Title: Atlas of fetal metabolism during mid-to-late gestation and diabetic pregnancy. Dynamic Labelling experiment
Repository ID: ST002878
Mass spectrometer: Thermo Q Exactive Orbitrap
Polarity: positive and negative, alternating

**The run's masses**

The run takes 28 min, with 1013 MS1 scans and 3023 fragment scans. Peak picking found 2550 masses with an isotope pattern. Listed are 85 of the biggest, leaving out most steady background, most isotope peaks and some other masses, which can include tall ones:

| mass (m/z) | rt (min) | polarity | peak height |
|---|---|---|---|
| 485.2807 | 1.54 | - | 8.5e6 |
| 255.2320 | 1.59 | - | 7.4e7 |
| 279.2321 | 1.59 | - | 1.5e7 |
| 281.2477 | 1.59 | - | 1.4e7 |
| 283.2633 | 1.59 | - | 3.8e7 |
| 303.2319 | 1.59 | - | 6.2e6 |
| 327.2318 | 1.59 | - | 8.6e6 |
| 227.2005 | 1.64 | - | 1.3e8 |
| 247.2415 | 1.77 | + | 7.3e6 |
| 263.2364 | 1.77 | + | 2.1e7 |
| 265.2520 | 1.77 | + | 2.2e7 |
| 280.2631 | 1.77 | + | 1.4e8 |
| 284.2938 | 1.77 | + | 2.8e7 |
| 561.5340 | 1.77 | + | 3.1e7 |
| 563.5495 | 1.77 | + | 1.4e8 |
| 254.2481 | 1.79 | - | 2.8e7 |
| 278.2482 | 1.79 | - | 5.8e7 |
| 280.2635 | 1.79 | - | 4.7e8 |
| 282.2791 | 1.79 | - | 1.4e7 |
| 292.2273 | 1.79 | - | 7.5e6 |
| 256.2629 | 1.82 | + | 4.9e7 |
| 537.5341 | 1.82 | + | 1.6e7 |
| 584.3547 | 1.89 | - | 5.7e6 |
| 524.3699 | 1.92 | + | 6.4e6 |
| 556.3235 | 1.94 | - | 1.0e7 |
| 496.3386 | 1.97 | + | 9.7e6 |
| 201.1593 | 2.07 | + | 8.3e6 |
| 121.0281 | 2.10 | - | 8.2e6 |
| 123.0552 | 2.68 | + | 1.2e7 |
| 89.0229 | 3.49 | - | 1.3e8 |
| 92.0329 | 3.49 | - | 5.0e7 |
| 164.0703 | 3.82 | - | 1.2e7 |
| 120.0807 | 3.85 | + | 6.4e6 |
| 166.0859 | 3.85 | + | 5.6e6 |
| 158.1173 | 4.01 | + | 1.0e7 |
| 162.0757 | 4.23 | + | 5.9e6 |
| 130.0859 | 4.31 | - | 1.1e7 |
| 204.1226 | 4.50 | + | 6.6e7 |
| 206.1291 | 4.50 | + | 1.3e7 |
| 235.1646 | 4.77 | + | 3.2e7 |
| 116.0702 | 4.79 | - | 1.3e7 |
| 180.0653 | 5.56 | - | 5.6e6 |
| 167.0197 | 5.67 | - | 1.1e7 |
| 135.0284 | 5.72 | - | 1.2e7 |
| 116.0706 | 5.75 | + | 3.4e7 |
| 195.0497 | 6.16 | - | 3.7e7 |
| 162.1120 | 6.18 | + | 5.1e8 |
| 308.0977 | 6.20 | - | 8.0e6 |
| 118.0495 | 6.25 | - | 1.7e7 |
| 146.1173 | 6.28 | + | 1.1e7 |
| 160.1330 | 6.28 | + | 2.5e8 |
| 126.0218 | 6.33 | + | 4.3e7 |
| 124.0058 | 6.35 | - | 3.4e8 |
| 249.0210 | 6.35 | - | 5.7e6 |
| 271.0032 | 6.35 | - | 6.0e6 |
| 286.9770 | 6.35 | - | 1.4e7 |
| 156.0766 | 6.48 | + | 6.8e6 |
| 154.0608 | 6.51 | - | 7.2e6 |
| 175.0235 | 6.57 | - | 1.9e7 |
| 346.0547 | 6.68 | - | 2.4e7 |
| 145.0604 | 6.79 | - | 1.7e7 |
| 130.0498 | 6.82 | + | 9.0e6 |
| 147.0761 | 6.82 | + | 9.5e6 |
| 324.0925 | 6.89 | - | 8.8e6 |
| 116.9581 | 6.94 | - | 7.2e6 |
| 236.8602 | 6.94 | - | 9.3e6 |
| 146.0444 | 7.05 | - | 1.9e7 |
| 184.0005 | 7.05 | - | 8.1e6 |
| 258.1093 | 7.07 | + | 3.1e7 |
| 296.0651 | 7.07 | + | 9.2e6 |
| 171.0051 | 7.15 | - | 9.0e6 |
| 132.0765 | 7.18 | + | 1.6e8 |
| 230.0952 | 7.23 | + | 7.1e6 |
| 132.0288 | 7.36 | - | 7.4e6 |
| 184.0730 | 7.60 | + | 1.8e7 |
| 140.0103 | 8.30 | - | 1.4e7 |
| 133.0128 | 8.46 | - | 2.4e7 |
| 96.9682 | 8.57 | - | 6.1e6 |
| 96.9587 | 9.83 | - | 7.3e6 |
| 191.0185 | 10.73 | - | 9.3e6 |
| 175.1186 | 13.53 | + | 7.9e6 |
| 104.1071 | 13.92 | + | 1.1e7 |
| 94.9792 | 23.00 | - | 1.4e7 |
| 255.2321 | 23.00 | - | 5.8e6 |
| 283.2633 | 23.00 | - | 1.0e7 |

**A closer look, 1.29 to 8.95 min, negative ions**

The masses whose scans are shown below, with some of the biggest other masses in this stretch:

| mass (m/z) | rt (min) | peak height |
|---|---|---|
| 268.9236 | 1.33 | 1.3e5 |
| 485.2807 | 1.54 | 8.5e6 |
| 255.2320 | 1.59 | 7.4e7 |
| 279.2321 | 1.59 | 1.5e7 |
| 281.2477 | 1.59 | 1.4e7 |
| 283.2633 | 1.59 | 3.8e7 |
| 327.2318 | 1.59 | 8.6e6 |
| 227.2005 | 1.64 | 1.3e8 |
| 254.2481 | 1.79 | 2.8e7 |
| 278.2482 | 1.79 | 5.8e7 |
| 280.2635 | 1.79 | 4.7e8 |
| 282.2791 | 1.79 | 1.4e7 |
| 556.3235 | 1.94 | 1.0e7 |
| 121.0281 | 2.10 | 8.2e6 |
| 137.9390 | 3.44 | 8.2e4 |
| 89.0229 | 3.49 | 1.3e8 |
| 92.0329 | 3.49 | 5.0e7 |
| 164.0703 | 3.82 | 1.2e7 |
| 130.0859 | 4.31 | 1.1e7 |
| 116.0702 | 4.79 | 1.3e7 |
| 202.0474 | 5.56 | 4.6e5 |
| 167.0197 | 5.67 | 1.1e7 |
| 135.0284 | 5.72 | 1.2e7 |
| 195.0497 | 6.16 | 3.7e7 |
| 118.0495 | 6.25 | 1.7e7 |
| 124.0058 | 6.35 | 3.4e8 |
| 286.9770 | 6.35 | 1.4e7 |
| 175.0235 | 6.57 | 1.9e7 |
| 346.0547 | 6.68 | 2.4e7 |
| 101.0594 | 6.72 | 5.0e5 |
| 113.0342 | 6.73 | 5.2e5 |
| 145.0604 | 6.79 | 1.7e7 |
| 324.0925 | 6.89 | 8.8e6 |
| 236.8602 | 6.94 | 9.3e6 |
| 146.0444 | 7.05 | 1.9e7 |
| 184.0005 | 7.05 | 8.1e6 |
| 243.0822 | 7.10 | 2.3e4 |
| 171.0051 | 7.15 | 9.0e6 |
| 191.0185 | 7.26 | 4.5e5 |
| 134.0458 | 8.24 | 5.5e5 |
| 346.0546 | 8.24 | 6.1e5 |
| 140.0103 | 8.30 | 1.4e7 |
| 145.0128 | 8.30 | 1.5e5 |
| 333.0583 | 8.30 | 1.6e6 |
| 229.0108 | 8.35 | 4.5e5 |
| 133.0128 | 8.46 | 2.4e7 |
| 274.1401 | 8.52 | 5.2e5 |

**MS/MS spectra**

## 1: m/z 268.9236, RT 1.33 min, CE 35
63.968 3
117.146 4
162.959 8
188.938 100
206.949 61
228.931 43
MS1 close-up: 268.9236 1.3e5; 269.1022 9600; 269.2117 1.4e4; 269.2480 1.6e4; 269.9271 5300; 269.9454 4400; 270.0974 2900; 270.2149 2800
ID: Reads as inorganic or metal-containing ion.

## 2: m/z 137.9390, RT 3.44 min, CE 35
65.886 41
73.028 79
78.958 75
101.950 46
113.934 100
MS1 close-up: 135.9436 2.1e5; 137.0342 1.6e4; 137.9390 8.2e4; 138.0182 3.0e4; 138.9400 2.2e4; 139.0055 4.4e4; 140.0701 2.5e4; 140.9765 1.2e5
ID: Reads as inorganic or metal-containing ion.

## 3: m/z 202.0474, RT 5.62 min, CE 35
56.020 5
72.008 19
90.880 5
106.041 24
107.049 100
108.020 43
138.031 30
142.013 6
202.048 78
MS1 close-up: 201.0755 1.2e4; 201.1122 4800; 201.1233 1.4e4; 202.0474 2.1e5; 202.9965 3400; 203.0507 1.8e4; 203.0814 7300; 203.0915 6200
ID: Ion formula C9H9NNaO3-; adduct and structure open. Another ion of the same compound would help confirm this.

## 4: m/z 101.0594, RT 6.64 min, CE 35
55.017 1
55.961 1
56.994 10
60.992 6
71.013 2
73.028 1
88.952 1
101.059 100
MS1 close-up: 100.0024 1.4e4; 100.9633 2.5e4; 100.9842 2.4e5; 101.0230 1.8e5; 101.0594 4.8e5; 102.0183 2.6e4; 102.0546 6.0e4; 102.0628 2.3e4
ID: Precursor loses C2H4 to 73.028, C2H6O to 55.017.

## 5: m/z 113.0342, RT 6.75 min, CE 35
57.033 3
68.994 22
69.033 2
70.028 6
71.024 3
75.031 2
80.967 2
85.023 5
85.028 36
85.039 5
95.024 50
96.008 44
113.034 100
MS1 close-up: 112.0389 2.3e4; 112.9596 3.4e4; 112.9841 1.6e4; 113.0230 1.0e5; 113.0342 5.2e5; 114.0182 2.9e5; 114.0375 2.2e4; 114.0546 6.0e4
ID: Precursor loses NH3 to 96.008, H2O to 95.024, CO to 85.039, HNCO to 70.028.

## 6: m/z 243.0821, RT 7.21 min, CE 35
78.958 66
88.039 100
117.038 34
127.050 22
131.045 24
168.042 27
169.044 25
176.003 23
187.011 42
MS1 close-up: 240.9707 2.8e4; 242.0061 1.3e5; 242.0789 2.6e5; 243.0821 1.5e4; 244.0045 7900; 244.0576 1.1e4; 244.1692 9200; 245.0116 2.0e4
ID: Ion formula probably C7H17NO6P-. The selected precursor is its M+1 isotope peak.

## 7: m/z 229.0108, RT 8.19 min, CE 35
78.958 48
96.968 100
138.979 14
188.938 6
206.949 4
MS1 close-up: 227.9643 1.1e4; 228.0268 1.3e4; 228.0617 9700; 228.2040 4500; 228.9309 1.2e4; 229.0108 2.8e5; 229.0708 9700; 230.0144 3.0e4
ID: Ion formula C5H10O8P-; adduct and structure open. A better scan would help confirm this.

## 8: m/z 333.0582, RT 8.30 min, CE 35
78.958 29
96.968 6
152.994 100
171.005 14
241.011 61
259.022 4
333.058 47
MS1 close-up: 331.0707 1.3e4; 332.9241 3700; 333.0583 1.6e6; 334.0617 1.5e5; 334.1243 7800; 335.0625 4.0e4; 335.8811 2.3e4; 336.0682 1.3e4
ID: Ion formula probably C9H18O11P-. Another ion of the same compound would help confirm this.

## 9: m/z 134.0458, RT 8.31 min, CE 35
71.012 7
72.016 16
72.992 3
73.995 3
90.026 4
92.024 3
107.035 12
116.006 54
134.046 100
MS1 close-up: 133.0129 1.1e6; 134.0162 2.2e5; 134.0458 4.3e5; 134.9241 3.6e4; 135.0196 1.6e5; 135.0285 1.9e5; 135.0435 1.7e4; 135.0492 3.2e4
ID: Precursor loses HCN to 107.035. By mass alone: 107.035 C3H7O4-.

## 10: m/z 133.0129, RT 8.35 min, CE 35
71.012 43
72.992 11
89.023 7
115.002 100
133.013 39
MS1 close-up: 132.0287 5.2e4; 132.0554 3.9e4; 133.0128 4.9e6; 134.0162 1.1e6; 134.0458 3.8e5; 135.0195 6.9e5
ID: Precursor loses H2O to 115.002, C2H4O2 to 72.992.

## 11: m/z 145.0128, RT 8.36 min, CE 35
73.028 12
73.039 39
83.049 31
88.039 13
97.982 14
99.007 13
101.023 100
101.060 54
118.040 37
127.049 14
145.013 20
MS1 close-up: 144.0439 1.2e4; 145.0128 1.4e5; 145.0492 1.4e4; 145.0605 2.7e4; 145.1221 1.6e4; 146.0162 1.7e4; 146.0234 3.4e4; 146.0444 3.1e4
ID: Precursor loses CO2 to 101.023, CH2O2 to 99.007.

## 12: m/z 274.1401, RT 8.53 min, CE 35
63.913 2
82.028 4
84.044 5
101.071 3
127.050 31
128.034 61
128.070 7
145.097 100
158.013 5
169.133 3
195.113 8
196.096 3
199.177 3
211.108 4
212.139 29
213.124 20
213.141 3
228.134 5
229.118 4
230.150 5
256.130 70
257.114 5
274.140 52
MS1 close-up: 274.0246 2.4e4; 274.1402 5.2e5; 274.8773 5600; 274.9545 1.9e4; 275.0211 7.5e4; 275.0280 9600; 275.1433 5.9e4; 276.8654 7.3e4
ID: Ion formula probably C11H20N3O5-. The call may need more than this one scan.

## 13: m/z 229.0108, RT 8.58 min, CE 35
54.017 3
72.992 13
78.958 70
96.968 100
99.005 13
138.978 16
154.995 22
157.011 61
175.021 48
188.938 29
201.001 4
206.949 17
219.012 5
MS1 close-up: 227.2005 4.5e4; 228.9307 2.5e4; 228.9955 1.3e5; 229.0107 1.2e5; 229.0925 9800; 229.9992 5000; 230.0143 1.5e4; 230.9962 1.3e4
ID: Ion formula C5H10O8P-; adduct and structure open. A better scan would help confirm this. Some main peaks are unassigned, so the spectrum may be mixed. The spectrum may be mixed.

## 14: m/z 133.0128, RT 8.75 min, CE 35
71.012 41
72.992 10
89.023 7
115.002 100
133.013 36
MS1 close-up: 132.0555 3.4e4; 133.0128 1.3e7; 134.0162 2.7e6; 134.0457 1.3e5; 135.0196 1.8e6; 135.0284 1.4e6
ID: Precursor loses H2O to 115.002, C2H4O2 to 72.992.

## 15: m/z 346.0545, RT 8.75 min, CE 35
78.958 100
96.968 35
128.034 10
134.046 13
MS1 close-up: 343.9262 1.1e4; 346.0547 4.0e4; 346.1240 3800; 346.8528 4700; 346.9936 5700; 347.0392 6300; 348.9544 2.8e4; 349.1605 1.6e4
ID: Ion formula C10H13N5O7P-; adduct and structure open. A better scan would help confirm this.

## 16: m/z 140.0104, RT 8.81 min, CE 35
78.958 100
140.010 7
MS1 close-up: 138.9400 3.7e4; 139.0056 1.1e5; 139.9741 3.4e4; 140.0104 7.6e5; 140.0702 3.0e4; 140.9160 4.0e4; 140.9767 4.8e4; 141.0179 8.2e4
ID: Ion formula C2H7NO4P-; adduct and structure open.

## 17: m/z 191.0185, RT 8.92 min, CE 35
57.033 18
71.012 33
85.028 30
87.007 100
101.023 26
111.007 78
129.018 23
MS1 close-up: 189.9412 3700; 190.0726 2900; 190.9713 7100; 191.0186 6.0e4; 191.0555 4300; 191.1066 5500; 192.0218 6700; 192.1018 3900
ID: Ion formula probably C6H7O7-. A better scan would help confirm this.

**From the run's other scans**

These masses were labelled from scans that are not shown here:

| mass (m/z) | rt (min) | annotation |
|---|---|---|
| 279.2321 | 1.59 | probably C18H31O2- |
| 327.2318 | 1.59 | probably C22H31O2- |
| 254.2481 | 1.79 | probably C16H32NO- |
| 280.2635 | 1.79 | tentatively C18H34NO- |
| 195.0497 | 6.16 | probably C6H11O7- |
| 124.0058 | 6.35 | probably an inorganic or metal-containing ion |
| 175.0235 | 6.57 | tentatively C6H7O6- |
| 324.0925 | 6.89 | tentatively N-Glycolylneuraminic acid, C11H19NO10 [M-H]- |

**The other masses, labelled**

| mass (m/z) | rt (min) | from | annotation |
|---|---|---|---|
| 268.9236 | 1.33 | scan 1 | probably an inorganic or metal-containing ion |
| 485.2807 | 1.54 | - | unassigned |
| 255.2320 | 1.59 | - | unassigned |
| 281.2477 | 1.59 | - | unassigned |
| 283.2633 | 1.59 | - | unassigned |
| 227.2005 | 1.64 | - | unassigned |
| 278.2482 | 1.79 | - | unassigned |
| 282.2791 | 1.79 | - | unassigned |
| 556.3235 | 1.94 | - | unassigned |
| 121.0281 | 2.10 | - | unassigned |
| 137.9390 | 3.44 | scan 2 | probably an inorganic or metal-containing ion |
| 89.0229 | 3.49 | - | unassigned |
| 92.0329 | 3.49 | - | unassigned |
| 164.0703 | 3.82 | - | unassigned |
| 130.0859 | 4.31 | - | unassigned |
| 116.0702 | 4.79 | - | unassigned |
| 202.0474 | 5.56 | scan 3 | probably C9H9NNaO3- |
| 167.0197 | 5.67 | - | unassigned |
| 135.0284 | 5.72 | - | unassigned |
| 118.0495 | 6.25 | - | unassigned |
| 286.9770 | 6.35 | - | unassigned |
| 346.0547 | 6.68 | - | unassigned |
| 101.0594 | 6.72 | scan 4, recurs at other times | unassigned (perhaps background, or a peak's tail) |
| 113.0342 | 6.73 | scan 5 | unassigned |
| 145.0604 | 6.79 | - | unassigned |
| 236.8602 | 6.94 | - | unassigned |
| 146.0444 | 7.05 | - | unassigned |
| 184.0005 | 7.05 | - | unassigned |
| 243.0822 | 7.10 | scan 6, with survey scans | probably an isotope peak of 242.0789 |
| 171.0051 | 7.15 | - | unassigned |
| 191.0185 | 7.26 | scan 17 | tentatively C6H7O7- |
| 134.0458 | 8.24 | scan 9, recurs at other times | unassigned (perhaps background, or a peak's tail) |
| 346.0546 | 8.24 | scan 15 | probably C10H13N5O7P- |
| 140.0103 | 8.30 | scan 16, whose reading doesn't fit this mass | unassigned |
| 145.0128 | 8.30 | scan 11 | unassigned |
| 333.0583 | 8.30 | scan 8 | tentatively C9H18O11P- |
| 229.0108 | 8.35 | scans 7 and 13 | probably C5H10O8P- |
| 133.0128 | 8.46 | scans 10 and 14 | unassigned |
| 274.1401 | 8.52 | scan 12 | tentatively C11H20N3O5- |